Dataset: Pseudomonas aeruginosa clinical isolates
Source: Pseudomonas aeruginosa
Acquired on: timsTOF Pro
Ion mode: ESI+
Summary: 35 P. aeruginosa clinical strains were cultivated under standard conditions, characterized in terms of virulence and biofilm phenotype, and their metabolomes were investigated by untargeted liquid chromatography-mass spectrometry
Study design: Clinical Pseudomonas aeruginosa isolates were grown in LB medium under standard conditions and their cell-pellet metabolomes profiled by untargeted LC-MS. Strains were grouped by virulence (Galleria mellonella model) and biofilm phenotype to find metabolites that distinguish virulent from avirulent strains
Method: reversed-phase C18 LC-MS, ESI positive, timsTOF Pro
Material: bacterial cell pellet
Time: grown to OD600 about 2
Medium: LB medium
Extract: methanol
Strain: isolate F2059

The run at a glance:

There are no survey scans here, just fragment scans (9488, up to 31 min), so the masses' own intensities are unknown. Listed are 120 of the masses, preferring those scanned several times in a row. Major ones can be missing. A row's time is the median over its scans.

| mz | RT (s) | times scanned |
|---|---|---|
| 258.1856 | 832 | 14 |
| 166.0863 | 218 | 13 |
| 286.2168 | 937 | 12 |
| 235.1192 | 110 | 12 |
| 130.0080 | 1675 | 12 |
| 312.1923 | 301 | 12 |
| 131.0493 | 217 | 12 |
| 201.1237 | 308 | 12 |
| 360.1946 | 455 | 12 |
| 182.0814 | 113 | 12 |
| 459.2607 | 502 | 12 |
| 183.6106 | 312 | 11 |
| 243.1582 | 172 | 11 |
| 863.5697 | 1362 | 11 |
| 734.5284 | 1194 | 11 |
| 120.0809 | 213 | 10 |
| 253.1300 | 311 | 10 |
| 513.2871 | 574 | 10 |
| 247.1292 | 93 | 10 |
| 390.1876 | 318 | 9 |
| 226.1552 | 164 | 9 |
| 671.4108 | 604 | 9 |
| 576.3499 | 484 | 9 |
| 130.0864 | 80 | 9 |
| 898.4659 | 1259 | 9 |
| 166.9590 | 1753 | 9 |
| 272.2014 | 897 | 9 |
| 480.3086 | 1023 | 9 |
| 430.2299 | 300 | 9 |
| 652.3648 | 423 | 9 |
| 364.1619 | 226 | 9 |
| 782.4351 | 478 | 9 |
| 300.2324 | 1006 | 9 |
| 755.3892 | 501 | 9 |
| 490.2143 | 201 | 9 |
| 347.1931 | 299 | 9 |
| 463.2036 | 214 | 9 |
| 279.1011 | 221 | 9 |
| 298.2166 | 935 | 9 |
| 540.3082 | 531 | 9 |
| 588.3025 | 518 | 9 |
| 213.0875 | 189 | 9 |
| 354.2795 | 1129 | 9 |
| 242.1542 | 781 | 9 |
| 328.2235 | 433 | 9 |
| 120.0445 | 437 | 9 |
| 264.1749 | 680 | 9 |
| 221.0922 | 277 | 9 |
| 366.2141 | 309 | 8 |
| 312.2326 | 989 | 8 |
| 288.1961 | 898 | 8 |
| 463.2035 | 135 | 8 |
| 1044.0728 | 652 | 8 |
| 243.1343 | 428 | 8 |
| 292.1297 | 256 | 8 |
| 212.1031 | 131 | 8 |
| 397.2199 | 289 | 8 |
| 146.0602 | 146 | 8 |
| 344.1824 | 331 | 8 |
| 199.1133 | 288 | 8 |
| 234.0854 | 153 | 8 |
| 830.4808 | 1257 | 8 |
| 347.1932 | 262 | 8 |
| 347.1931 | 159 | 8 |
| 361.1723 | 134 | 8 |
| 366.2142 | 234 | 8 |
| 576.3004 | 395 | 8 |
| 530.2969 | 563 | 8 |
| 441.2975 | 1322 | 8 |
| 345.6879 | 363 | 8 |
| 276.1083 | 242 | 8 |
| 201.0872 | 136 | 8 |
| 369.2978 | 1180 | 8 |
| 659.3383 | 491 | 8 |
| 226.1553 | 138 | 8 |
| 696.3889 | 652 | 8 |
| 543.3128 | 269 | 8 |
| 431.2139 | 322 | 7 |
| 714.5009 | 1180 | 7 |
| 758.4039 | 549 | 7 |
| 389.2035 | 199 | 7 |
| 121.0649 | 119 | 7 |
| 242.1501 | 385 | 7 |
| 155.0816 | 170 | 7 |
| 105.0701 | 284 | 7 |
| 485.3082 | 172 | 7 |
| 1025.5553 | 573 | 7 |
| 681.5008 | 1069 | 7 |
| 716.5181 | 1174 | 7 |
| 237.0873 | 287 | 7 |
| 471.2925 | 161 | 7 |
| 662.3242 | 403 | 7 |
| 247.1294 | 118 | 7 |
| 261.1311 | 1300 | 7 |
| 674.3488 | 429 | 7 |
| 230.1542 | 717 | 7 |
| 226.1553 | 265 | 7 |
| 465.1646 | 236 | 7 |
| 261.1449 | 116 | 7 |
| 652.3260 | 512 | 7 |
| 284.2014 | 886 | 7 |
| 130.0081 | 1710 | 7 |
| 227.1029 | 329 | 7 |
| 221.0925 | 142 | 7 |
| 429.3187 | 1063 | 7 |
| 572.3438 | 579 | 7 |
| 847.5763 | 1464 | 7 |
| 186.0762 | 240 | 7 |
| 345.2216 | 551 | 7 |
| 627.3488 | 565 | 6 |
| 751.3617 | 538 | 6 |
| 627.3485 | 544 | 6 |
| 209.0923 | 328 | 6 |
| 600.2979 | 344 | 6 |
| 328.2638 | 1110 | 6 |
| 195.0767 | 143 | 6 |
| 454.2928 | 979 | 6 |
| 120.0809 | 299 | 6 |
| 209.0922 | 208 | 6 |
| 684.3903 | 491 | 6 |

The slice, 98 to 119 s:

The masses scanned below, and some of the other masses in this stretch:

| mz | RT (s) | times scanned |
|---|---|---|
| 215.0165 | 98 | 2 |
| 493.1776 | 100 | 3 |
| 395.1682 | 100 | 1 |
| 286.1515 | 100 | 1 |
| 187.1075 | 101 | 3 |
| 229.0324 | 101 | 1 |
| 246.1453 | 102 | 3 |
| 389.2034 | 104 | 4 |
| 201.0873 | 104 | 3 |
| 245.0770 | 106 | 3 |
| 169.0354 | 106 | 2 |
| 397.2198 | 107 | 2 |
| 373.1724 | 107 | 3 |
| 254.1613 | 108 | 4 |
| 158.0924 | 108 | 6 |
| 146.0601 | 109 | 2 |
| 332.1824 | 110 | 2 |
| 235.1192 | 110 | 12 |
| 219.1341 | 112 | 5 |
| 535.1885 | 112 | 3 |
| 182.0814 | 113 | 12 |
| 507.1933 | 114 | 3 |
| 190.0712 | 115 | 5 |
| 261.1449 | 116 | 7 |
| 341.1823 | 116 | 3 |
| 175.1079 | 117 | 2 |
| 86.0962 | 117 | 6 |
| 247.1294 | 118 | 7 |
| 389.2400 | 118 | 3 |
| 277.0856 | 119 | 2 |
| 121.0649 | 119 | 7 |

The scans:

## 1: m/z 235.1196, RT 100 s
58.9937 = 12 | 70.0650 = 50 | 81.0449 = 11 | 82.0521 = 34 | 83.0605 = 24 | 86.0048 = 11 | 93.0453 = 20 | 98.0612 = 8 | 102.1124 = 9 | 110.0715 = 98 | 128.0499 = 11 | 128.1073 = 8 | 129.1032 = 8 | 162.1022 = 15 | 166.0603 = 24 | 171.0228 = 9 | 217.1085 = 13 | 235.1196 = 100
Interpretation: Formula C11H14N4O2, ion [M+H]+. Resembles Cyclo(his-pro) (O=C1NC(Cc2cnc[nH]2)C(=O)N2CCCC12) but not peak for peak; possibly an isomer.
Annotated peaks: m/z 235.1196 C11H15N4O2+ (precursor); m/z 217.1085 C11H13N4O+ (loss of H2O); m/z 162.1022 C9H12N3+ (loss of C2H3NO2); m/z 110.0715 C5H8N3+ (loss of C6H7NO2); m/z 93.0453 C5H5N2+ (loss of C6H10N2O2); m/z 83.0605 C4H7N2+ (loss of C7H8N2O2); m/z 81.0449 C4H5N2+ (loss of C7H10N2O2); m/z 70.0650 C4H8N+ (loss of C7H7N3O2)

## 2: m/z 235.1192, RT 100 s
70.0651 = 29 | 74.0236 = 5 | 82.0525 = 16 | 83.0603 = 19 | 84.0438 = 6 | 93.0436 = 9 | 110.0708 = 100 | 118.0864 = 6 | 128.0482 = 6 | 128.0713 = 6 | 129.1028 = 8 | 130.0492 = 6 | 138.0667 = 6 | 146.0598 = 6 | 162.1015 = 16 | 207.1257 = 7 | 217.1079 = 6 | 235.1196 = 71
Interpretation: Formula C11H14N4O2, ion [M+H]+. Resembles Cyclo(his-pro) (O=C1NC(Cc2cnc[nH]2)C(=O)N2CCCC12) but not peak for peak; possibly an isomer.
Annotated peaks: m/z 235.1196 C11H15N4O2+ (precursor); m/z 217.1079 C11H13N4O+ (loss of H2O); m/z 138.0667 C6H8N3O+ (loss of C5H7NO); m/z 110.0708 C5H8N3+ (loss of C6H7NO2); m/z 83.0603 C4H7N2+ (loss of C7H8N2O2); m/z 70.0651 C4H8N+ (loss of C7H7N3O2)

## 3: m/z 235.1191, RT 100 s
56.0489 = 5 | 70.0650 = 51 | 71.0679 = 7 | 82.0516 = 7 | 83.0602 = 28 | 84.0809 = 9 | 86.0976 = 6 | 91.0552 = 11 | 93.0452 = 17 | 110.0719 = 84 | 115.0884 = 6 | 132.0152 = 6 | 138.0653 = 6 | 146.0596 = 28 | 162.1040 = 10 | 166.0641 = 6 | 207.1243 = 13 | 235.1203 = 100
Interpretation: C11H14N4O2, [M+H]+: Cyclo(his-pro) or an isomer (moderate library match). O=C1NC(Cc2cnc[nH]2)C(=O)N2CCCC12.
Annotated peaks: m/z 235.1203 C11H15N4O2+ (precursor); m/z 207.1243 C10H15N4O+ (loss of CO); m/z 110.0719 C5H8N3+ (loss of C6H7NO2); m/z 93.0452 C5H5N2+ (loss of C6H10N2O2); m/z 83.0602 C4H7N2+ (loss of C7H8N2O2); m/z 70.0650 C4H8N+ (loss of C7H7N3O2); m/z 56.0489 C3H6N+ (loss of C8H9N3O2)

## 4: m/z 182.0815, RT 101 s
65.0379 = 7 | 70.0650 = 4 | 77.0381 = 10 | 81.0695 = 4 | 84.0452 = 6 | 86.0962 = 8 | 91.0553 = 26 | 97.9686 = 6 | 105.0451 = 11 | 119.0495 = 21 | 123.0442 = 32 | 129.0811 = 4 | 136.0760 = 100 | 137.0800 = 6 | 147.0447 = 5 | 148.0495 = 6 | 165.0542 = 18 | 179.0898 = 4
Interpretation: C9H11NO3, [M+H]+: Tyrosine or an isomer (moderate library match). NC(Cc1ccc(O)cc1)C(=O)O.
Annotated peaks: m/z 165.0542 C9H9O3+ (loss of NH3); m/z 147.0447 C9H7O2+ (loss of H2O + NH3); m/z 136.0760 C8H10NO+ (loss of CH2O2); m/z 123.0442 C7H7O2+ (loss of C2H5NO); m/z 119.0495 C8H7O+ (loss of CH5NO2); m/z 91.0553 C7H7+ (loss of C2H5NO3); m/z 77.0381 C6H5+ (loss of C3H7NO3); m/z 65.0379 C5H5+ (loss of C4H7NO3)

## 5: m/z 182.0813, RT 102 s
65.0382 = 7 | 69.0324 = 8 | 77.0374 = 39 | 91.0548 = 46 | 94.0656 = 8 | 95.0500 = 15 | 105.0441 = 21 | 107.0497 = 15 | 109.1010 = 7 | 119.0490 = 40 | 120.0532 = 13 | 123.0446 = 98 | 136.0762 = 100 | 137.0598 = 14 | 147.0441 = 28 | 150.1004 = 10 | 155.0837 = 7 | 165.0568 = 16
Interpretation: Tentative: Tyrosine (C9H11NO3, [M+H]+), NC(Cc1ccc(O)cc1)C(=O)O, or a close isomer.
Annotated peaks: m/z 147.0441 C9H7O2+ (loss of H2O + NH3); m/z 136.0762 C8H10NO+ (loss of CH2O2); m/z 123.0446 C7H7O2+ (loss of C2H5NO); m/z 119.0490 C8H7O+ (loss of CH5NO2); m/z 107.0497 C7H7O+ (loss of C2H5NO2); m/z 95.0500 C6H7O+ (loss of C3H5NO2); m/z 91.0548 C7H7+ (loss of C2H5NO3); m/z 65.0382 C5H5+ (loss of C4H7NO3)

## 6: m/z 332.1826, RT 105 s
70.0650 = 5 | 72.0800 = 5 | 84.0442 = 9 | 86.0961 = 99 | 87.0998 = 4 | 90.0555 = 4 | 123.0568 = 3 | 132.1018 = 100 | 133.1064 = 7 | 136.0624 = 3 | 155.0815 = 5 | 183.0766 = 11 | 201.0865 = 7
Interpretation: C14H26N3O6+; most likely C14H25N3O6 as [M+H]+. No structure assigned.
Annotated peaks: m/z 201.0865 C8H13N2O4+ (loss of C6H13NO2); m/z 183.0766 C8H11N2O3+ (loss of C6H15NO3); m/z 155.0815 C7H11N2O2+ (loss of C7H15NO4); m/z 132.1018 C6H14NO2+; m/z 90.0555 C3H8NO2+; m/z 86.0961 C5H12N+; m/z 84.0442 C4H6NO+; m/z 72.0800 C4H10N+; m/z 70.0650 C4H8N+
Possible structures for C14H25N3O6 [M+H]+ (probability): Glu-Ala-Ile, CCC(C)C(NC(=O)C(C)NC(=O)C(N)CCC(=O)O)C(=O)O, p=6%; Ala-Glu-Ile, CCC(C)C(NC(=O)C(CCC(=O)O)NC(=O)C(C)N)C(=O)O, p=5%; something else, p=89%

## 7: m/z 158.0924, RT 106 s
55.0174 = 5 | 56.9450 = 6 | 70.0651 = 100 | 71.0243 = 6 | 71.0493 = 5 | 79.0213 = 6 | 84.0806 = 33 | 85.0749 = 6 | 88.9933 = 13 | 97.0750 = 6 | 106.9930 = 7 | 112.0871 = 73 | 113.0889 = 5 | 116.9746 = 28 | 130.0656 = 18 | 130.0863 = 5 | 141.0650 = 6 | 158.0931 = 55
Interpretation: Composition C6H12N3O2+; not identified further. May be an in-source fragment.
Annotated peaks: m/z 158.0931 C6H12N3O2+ (precursor); m/z 112.0871 C5H10N3+ (loss of CH2O2); m/z 84.0806 C5H10N+ (loss of CH2N2O2); m/z 71.0493 C4H7O+ (loss of C2H5N3O); m/z 71.0243 C2H3N2O+ (loss of C4H9NO); m/z 70.0651 C4H8N+ (loss of C2H4N2O2); m/z 55.0174 C3H3O+ (loss of C3H9N3O)

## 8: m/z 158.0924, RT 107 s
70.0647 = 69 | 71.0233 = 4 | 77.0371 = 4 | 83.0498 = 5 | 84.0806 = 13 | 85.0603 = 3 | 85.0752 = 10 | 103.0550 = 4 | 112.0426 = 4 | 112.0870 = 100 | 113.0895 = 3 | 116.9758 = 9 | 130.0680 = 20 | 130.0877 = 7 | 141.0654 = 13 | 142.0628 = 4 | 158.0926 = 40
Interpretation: C6H12N3O2+; most likely C6H11N3O2 as [M+H]+. No structure assigned. Likely class: Carboxylic acids and derivatives. This scan alone may not settle the call.
Annotated peaks: m/z 158.0926 C6H12N3O2+ (precursor); m/z 141.0654 C6H9N2O2+ (loss of NH3); m/z 112.0870 C5H10N3+ (loss of CH2O2); m/z 85.0752 C4H9N2+ (loss of C2H3NO2); m/z 84.0806 C5H10N+ (loss of CH2N2O2); m/z 83.0498 C5H7O+ (loss of CH5N3O); m/z 71.0233 C2H3N2O+ (loss of C4H9NO); m/z 70.0647 C4H8N+ (loss of C2H4N2O2)
Possible structures for C6H11N3O2 [M+H]+ (probability): 2-amino-5-(cyanoamino)pentanoic acid, N#CNCCCC(N)C(=O)O, p=17%; NC1=NCCCC(C(=O)O)N1, p=4%; something else, p=79%

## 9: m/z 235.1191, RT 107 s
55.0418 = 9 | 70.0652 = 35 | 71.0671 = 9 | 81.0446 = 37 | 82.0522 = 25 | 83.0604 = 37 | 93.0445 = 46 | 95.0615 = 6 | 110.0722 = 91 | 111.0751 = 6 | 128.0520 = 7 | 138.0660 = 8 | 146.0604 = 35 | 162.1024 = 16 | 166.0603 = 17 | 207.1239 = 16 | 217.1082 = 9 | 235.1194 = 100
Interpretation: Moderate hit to Cyclo(his-pro), O=C1NC(Cc2cnc[nH]2)C(=O)N2CCCC12; C11H14N4O2 as [M+H]+. The formula is firmer than the structure.
Annotated peaks: m/z 235.1194 C11H15N4O2+ (precursor); m/z 217.1082 C11H13N4O+ (loss of H2O); m/z 207.1239 C10H15N4O+ (loss of CO); m/z 166.0603 C7H8N3O2+ (loss of C4H7N); m/z 162.1024 C9H12N3+ (loss of C2H3NO2); m/z 138.0660 C6H8N3O+ (loss of C5H7NO); m/z 110.0722 C5H8N3+ (loss of C6H7NO2); m/z 93.0445 C5H5N2+ (loss of C6H10N2O2); m/z 83.0604 C4H7N2+ (loss of C7H8N2O2); m/z 81.0446 C4H5N2+ (loss of C7H10N2O2); m/z 70.0652 C4H8N+ (loss of C7H7N3O2)

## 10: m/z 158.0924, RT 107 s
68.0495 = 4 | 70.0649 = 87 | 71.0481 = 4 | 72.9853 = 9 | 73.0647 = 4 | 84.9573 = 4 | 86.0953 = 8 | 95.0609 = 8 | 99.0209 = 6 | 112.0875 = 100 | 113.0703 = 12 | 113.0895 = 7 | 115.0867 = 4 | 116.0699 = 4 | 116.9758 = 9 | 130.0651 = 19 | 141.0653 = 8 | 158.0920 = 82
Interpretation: C6H12N3O2+; most likely C6H11N3O2 as [M+H]+. No structure assigned.
Annotated peaks: m/z 158.0920 C6H12N3O2+ (precursor); m/z 141.0653 C6H9N2O2+ (loss of NH3); m/z 113.0703 C5H9N2O+ (loss of CH3NO); m/z 112.0875 C5H10N3+ (loss of CH2O2); m/z 95.0609 C5H7N2+ (loss of CH5NO2); m/z 70.0649 C4H8N+ (loss of C2H4N2O2); m/z 68.0495 C4H6N+ (loss of C2H6N2O2)
Possible structures for C6H11N3O2 [M+H]+ (probability): 2-amino-5-(cyanoamino)pentanoic acid, N#CNCCCC(N)C(=O)O, p=30%; NC1=NCCCC(C(=O)O)N1, p=23%; 2-amino-2-(propyliminomethylimino)acetic acid, CCCN=CN=C(N)C(=O)O, p=4%; something else, p=43%

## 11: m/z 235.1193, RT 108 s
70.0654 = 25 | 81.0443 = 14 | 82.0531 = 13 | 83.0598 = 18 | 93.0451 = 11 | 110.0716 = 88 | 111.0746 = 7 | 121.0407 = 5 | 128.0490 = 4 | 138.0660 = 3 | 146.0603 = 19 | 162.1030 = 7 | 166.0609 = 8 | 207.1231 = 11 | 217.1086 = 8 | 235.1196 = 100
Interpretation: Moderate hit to Cyclo(his-pro), O=C1NC(Cc2cnc[nH]2)C(=O)N2CCCC12; C11H14N4O2 as [M+H]+. The formula is firmer than the structure.
Annotated peaks: m/z 235.1196 C11H15N4O2+ (precursor); m/z 217.1086 C11H13N4O+ (loss of H2O); m/z 166.0609 C7H8N3O2+ (loss of C4H7N); m/z 162.1030 C9H12N3+ (loss of C2H3NO2); m/z 138.0660 C6H8N3O+ (loss of C5H7NO); m/z 121.0407 C6H5N2O+ (loss of C5H10N2O); m/z 110.0716 C5H8N3+ (loss of C6H7NO2); m/z 93.0451 C5H5N2+ (loss of C6H10N2O2); m/z 83.0598 C4H7N2+ (loss of C7H8N2O2); m/z 81.0443 C4H5N2+ (loss of C7H10N2O2); m/z 70.0654 C4H8N+ (loss of C7H7N3O2)

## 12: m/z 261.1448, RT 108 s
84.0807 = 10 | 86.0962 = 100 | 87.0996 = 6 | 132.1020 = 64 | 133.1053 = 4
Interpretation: C11H21N2O5+; most likely C11H20N2O5 as [M+H]+. No structure assigned.
Annotated peaks: m/z 132.1020 C6H14NO2+ (loss of C5H7NO3); m/z 86.0962 C5H12N+ (loss of C6H9NO5); m/z 84.0807 C5H10N+ (loss of C6H11NO5)
Possible structures for C11H20N2O5 [M+H]+ (probability): gamma-Glutamylleucine, CC(C)CC(NC(=O)CCC(N)C(=O)O)C(=O)O, p=22%; gamma-Glu-Ile, CCC(C)C(NC(=O)CCC(N)C(=O)O)C(=O)O, p=9%; 2-[[(4S)-4-amino-4-carboxybutanoyl]amino]hexanoic acid, CCCCC(NC(=O)CCC(N)C(=O)O)C(=O)O, p=5%; Glu-Leu, CC(C)CC(NC(=O)C(N)CCC(=O)O)C(=O)O, p=4%; something else, p=60%

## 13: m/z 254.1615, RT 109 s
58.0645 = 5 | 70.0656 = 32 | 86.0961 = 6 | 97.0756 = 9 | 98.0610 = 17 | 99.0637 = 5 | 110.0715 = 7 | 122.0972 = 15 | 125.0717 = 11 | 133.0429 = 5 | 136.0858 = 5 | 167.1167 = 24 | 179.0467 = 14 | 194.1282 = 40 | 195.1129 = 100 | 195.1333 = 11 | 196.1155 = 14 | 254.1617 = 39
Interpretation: [M+H]+ of C11H19N5O2; a weak lead is Verpacamide A, NC(N)=NCCCC1NC(=O)C2CCCN2C1=O or something close to it. Likely class: Carboxylic acids and derivatives.
Annotated peaks: m/z 254.1617 C11H20N5O2+ (precursor); m/z 195.1129 C10H15N2O2+ (loss of CH5N3); m/z 194.1282 C10H16N3O+ (loss of CH4N2O); m/z 167.1167 C7H13N5+•; m/z 125.0717 C6H9N2O+ (loss of C5H11N3O); m/z 122.0972 C8H12N+ (loss of C3H8N4O2); m/z 110.0715 C5H8N3+ (loss of C6H12N2O2); m/z 98.0610 C5H8NO+ (loss of C6H12N4O); m/z 97.0756 C5H9N2+ (loss of C6H11N3O2); m/z 86.0961 C5H12N+ (loss of C6H8N4O2); m/z 70.0656 C4H8N+ (loss of C7H12N4O2); m/z 58.0645 C3H8N+ (loss of C8H12N4O2)
Possible structures for C11H19N5O2 [M+H]+ (probability): Verpacamide A, NC(N)=NCCCC1NC(=O)C2CCCN2C1=O, p=37%; something else, p=63%

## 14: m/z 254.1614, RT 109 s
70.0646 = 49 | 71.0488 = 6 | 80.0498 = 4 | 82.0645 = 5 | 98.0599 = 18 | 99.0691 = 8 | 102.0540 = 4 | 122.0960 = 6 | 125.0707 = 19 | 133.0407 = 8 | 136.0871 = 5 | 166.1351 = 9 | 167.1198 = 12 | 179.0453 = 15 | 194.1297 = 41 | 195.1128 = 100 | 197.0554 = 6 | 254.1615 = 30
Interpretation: [M+H]+ of C11H19N5O2; a weak lead is Verpacamide A, NC(N)=NCCCC1NC(=O)C2CCCN2C1=O or something close to it.
Annotated peaks: m/z 254.1615 C11H20N5O2+ (precursor); m/z 195.1128 C10H15N2O2+ (loss of CH5N3); m/z 194.1297 C10H16N3O+ (loss of CH4N2O); m/z 136.0871 C7H10N3+ (loss of C4H10N2O2); m/z 133.0407 C7H5N2O+; m/z 125.0707 C6H9N2O+ (loss of C5H11N3O); m/z 122.0960 C8H12N+ (loss of C3H8N4O2); m/z 98.0599 C5H8NO+ (loss of C6H12N4O); m/z 82.0645 C5H8N+ (loss of C6H12N4O2); m/z 80.0498 C5H6N+ (loss of C6H14N4O2); m/z 71.0488 C4H7O+ (loss of C7H13N5O); m/z 70.0646 C4H8N+ (loss of C7H12N4O2)
Possible structures for C11H19N5O2 [M+H]+ (probability): Verpacamide A, NC(N)=NCCCC1NC(=O)C2CCCN2C1=O, p=38%; something else, p=62%

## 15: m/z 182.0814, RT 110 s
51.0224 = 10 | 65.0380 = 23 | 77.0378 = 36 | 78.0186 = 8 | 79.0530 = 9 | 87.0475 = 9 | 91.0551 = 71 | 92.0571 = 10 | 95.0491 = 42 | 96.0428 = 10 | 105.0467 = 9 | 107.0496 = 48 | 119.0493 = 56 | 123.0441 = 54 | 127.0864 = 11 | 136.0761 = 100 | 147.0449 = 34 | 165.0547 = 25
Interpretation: [M+H]+ of C9H11NO3. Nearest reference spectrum Tyrosine, NC(Cc1ccc(O)cc1)C(=O)O; the fit is partial, so an isomer is as likely.
Annotated peaks: m/z 165.0547 C9H9O3+ (loss of NH3); m/z 147.0449 C9H7O2+ (loss of H2O + NH3); m/z 136.0761 C8H10NO+ (loss of CH2O2); m/z 123.0441 C7H7O2+ (loss of C2H5NO); m/z 119.0493 C8H7O+ (loss of CH5NO2); m/z 107.0496 C7H7O+ (loss of C2H5NO2); m/z 95.0491 C6H7O+ (loss of C3H5NO2); m/z 91.0551 C7H7+ (loss of C2H5NO3); m/z 77.0378 C6H5+ (loss of C3H7NO3); m/z 65.0380 C5H5+ (loss of C4H7NO3)

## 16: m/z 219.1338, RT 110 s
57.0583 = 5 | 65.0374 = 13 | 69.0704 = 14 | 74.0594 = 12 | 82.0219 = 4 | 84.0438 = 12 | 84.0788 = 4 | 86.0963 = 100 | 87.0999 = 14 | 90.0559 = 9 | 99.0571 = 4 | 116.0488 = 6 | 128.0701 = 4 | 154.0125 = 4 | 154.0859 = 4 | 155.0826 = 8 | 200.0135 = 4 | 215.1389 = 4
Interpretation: C9H19N2O4+; most likely C9H18N2O4 as [M+H]+. No structure assigned. This scan alone may not settle the call.
Annotated peaks: m/z 155.0826 C7H11N2O2+; m/z 154.0859 C8H12NO2+; m/z 128.0701 C6H10NO2+ (loss of C3H9NO2); m/z 116.0488 C8H6N+; m/z 90.0559 C3H8NO2+ (loss of C6H11NO2); m/z 86.0963 C5H12N+ (loss of C4H7NO4); m/z 84.0438 C4H6NO+ (loss of C5H13NO3); m/z 74.0594 C3H8NO+ (loss of C6H11NO3); m/z 69.0704 C5H9+ (loss of C4H10N2O4)
Possible structures for C9H18N2O4 [M+H]+ (probability): Leu-Ser, CC(C)CC(N)C(=O)NC(CO)C(=O)O, p=9%; isoleucylserine, CCC(C)C(N)C(=O)NC(CO)C(=O)O, p=5%; something else, p=86%

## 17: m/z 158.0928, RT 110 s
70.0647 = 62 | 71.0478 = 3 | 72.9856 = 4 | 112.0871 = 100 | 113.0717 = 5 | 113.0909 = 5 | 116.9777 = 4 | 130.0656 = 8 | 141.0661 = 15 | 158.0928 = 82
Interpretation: C6H12N3O2+; most likely C6H11N3O2 as [M+H]+. No structure assigned.
Annotated peaks: m/z 158.0928 C6H12N3O2+ (precursor); m/z 141.0661 C6H9N2O2+ (loss of NH3); m/z 113.0717 C5H9N2O+ (loss of CH3NO); m/z 112.0871 C5H10N3+ (loss of CH2O2); m/z 70.0647 C4H8N+ (loss of C2H4N2O2)
Possible structures for C6H11N3O2 [M+H]+ (probability): 2-amino-5-(cyanoamino)pentanoic acid, N#CNCCCC(N)C(=O)O, p=30%; NC1=NCCCC(C(=O)O)N1, p=23%; 2-amino-2-(propyliminomethylimino)acetic acid, CCCN=CN=C(N)C(=O)O, p=4%; something else, p=43%

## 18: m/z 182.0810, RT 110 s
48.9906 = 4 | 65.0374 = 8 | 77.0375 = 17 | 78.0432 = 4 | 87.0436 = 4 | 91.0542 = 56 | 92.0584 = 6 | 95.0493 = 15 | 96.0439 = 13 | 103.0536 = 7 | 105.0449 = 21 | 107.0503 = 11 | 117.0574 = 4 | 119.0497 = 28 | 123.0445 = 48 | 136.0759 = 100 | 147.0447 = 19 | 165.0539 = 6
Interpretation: Formula C9H11NO3, ion [M+H]+. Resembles Tyrosine (NC(Cc1ccc(O)cc1)C(=O)O) but not peak for peak; possibly an isomer.
Annotated peaks: m/z 165.0539 C9H9O3+ (loss of NH3); m/z 147.0447 C9H7O2+ (loss of H2O + NH3); m/z 136.0759 C8H10NO+ (loss of CH2O2); m/z 123.0445 C7H7O2+ (loss of C2H5NO); m/z 119.0497 C8H7O+ (loss of CH5NO2); m/z 103.0536 C8H7+ (loss of CH5NO3); m/z 95.0493 C6H7O+ (loss of C3H5NO2); m/z 91.0542 C7H7+ (loss of C2H5NO3)

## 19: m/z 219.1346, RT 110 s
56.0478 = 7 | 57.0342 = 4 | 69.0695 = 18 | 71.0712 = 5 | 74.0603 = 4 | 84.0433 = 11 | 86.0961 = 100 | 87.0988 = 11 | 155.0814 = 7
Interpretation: C9H19N2O4+; most likely C9H18N2O4 as [M+H]+. No structure assigned. Likely class: Carboxylic acids and derivatives.
Annotated peaks: m/z 155.0814 C7H11N2O2+; m/z 86.0961 C5H12N+ (loss of C4H7NO4); m/z 74.0603 C3H8NO+ (loss of C6H11NO3); m/z 69.0695 C5H9+ (loss of C4H10N2O4)
Possible structures for C9H18N2O4 [M+H]+ (probability): isoleucylserine, CCC(C)C(N)C(=O)NC(CO)C(=O)O, p=19%; something else, p=81%

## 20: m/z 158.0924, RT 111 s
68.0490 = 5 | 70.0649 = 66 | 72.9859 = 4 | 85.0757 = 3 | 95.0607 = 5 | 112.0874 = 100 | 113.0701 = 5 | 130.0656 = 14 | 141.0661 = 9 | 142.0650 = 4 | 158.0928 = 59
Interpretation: C6H12N3O2+; most likely C6H11N3O2 as [M+H]+. No structure assigned. Likely class: Carboxylic acids and derivatives.
Annotated peaks: m/z 158.0928 C6H12N3O2+ (precursor); m/z 141.0661 C6H9N2O2+ (loss of NH3); m/z 113.0701 C5H9N2O+ (loss of CH3NO); m/z 112.0874 C5H10N3+ (loss of CH2O2); m/z 95.0607 C5H7N2+ (loss of CH5NO2); m/z 70.0649 C4H8N+ (loss of C2H4N2O2); m/z 68.0490 C4H6N+ (loss of C2H6N2O2)
Possible structures for C6H11N3O2 [M+H]+ (probability): 2-amino-5-(cyanoamino)pentanoic acid, N#CNCCCC(N)C(=O)O, p=30%; NC1=NCCCC(C(=O)O)N1, p=23%; 2-amino-2-(propyliminomethylimino)acetic acid, CCCN=CN=C(N)C(=O)O, p=4%; something else, p=43%

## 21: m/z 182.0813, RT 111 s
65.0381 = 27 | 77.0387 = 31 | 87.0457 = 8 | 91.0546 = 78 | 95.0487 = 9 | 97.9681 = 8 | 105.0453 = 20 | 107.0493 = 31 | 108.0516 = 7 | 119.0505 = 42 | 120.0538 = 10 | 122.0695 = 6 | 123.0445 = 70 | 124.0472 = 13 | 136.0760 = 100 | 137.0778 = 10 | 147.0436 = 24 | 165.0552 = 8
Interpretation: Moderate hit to Tyrosine, NC(Cc1ccc(O)cc1)C(=O)O; C9H11NO3 as [M+H]+. The formula is firmer than the structure.
Annotated peaks: m/z 165.0552 C9H9O3+ (loss of NH3); m/z 147.0436 C9H7O2+ (loss of H2O + NH3); m/z 136.0760 C8H10NO+ (loss of CH2O2); m/z 123.0445 C7H7O2+ (loss of C2H5NO); m/z 107.0493 C7H7O+ (loss of C2H5NO2); m/z 95.0487 C6H7O+ (loss of C3H5NO2); m/z 91.0546 C7H7+ (loss of C2H5NO3); m/z 77.0387 C6H5+ (loss of C3H7NO3); m/z 65.0381 C5H5+ (loss of C4H7NO3)

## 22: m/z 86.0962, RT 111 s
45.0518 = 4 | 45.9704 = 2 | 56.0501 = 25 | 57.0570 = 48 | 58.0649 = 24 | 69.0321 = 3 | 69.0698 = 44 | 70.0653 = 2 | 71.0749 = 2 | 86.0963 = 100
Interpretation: C5H12N+; most likely C5H11N as [M+H]+. No structure assigned.
Annotated peaks: m/z 86.0963 C5H12N+ (precursor); m/z 70.0653 C4H8N+ (loss of CH4); m/z 69.0698 C5H9+ (loss of NH3); m/z 58.0649 C3H8N+ (loss of C2H4); m/z 56.0501 C3H6N+ (loss of C2H6)
Possible structures for C5H11N [M+H]+ (probability): pentan-2-imine, CCCC(C)=N, p=6%; 2-methylbutan-1-imine, CCC(C)C=N, p=6%; something else, p=88%

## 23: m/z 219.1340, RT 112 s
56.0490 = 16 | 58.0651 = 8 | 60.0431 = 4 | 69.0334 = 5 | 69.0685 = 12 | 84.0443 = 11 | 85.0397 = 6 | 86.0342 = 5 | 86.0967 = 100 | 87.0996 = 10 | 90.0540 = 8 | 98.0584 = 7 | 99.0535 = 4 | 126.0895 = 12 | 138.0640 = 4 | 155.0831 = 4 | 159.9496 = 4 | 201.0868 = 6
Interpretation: C9H19N2O4+; most likely C9H18N2O4 as [M+H]+. No structure assigned. Likely class: Carboxylic acids and derivatives.
Annotated peaks: m/z 86.0967 C5H12N+ (loss of C4H7NO4); m/z 85.0397 C3H5N2O+ (loss of C6H14O3); m/z 84.0443 C4H6NO+ (loss of C5H13NO3); m/z 69.0334 C4H5O+ (loss of C5H14N2O3); m/z 58.0651 C3H8N+ (loss of C6H11NO4); m/z 56.0490 C3H6N+ (loss of C6H13NO4)
Possible structures for C9H18N2O4 [M+H]+ (probability): Leu-Ser, CC(C)CC(N)C(=O)NC(CO)C(=O)O, p=6%; isoleucylserine, CCC(C)C(N)C(=O)NC(CO)C(=O)O, p=4%; something else, p=90%

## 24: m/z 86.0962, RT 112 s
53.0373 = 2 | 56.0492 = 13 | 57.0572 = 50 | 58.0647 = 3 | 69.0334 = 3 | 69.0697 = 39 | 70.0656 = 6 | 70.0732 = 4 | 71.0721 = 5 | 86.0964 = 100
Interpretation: Composition C5H12N+; not identified further.
Annotated peaks: m/z 86.0964 C5H12N+ (precursor); m/z 70.0656 C4H8N+ (loss of CH4); m/z 69.0697 C5H9+ (loss of NH3); m/z 58.0647 C3H8N+ (loss of C2H4); m/z 56.0492 C3H6N+ (loss of C2H6)

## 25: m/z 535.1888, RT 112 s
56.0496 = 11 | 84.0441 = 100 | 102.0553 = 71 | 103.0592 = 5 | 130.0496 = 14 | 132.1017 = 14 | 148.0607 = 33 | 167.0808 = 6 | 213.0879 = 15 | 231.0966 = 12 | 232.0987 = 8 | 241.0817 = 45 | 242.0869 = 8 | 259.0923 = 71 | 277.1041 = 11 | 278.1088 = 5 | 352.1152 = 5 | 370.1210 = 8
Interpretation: C20H31N4O13+; most likely C20H30N4O13 as [M+H]+. No structure assigned.
Annotated peaks: m/z 352.1152 C15H18N3O7+ (loss of C5H13NO6); m/z 277.1041 C10H17N2O7+; m/z 259.0923 C10H15N2O6+; m/z 241.0817 C10H13N2O5+; m/z 213.0879 C9H13N2O4+; m/z 167.0808 C8H11N2O2+; m/z 148.0607 C5H10NO4+; m/z 132.1017 C6H14NO2+; m/z 130.0496 C5H8NO3+; m/z 102.0553 C4H8NO2+; m/z 84.0441 C4H6NO+; m/z 56.0496 C3H6N+
Possible structures for C20H30N4O13 [M+H]+ (probability): NC(CCC(=O)O)C(=O)NC(CCC(=O)O)C(=O)NC(CCC(=O)O)C(=O)NC(CCC(=O)O)C(=O)O (in silico), p=12%; NC(CCC(=O)NC(CCC(=O)O)C(=O)NC(CCC(=O)NC(CCC(=O)O)C(=O)O)C(=O)O)C(=O)O, p=6%; NC(CCC(=O)O)C(=O)NC(CCC(=O)NC(CCC(=O)NC(CCC(=O)O)C(=O)O)C(=O)O)C(=O)O, p=3%; something else, p=79%

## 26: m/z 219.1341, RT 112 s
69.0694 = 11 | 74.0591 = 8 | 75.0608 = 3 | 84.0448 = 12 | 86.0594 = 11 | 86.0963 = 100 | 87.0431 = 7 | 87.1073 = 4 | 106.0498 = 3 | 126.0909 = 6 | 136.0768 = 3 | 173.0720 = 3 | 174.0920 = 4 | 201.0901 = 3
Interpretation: C9H19N2O4+; most likely C9H18N2O4 as [M+H]+. No structure assigned.
Annotated peaks: m/z 126.0909 C7H12NO+ (loss of C2H7NO3); m/z 86.0963 C5H12N+ (loss of C4H7NO4); m/z 86.0594 C4H8NO+ (loss of C5H11NO3); m/z 84.0448 C4H6NO+ (loss of C5H13NO3); m/z 69.0694 C5H9+ (loss of C4H10N2O4)
Possible structures for C9H18N2O4 [M+H]+ (probability): Leu-Ser, CC(C)CC(N)C(=O)NC(CO)C(=O)O, p=10%; isoleucylserine, CCC(C)C(N)C(=O)NC(CO)C(=O)O, p=6%; something else, p=84%

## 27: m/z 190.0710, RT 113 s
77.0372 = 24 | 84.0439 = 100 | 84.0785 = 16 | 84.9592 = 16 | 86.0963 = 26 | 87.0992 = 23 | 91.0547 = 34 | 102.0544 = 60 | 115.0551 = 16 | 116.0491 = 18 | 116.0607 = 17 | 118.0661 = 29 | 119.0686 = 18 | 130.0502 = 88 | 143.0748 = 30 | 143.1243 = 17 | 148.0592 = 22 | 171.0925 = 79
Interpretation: C7H12NO5+; most likely C7H11NO5 as [M+H]+. No structure assigned.

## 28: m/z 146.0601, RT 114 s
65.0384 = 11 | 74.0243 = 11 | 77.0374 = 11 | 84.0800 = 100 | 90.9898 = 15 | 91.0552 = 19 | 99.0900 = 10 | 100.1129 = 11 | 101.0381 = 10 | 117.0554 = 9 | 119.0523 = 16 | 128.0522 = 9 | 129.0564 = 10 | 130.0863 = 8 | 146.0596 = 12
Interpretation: Composition C9H8NO+; not identified further. This scan alone may not settle the call. Much of the strong signal is not assigned to this ion.

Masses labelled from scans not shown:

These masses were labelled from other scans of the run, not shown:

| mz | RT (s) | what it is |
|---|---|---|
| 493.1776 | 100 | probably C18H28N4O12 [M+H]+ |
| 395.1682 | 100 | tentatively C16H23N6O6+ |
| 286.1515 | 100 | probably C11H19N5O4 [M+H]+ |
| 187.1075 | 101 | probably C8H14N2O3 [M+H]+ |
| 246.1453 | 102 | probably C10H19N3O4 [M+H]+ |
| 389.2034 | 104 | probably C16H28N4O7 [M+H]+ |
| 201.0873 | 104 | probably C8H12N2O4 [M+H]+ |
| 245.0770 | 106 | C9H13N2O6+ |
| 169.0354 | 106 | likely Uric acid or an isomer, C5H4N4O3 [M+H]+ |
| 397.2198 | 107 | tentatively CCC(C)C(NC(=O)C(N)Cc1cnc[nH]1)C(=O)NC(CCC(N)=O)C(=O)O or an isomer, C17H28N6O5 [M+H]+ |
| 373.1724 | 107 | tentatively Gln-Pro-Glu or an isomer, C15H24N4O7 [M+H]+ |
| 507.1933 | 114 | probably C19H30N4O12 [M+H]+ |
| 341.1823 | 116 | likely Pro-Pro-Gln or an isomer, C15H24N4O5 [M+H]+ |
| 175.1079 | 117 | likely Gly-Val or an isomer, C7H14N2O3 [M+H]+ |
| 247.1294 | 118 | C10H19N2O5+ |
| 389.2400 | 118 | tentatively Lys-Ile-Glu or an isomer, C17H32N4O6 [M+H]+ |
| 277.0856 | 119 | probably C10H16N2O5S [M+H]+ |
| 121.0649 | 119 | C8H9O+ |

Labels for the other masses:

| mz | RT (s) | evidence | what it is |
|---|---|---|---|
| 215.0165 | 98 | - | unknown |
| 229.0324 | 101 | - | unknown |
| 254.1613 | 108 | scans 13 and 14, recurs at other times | tentatively Verpacamide A or an isomer, C11H19N5O2 [M+H]+ (perhaps background, or a peak's tail) |
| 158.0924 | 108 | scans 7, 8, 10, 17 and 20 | probably C6H11N3O2 [M+H]+ |
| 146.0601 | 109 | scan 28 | probably C9H8NO+ (the spectrum may be mixed) |
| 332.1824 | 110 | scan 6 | probably C14H25N3O6 [M+H]+ |
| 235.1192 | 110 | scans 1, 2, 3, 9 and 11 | tentatively Cyclo(his-pro) or an isomer, C11H14N4O2 [M+H]+ |
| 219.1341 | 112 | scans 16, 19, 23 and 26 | probably C9H18N2O4 [M+H]+ |
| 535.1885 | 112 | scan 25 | probably C20H30N4O13 [M+H]+ |
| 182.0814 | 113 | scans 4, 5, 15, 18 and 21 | tentatively Tyrosine or an isomer, C9H11NO3 [M+H]+ |
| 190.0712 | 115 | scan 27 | probably C7H11NO5 [M+H]+ |
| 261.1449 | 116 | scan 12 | probably C11H20N2O5 [M+H]+ |
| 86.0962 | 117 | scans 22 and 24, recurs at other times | probably C5H11N [M+H]+ (perhaps background, or a peak's tail) |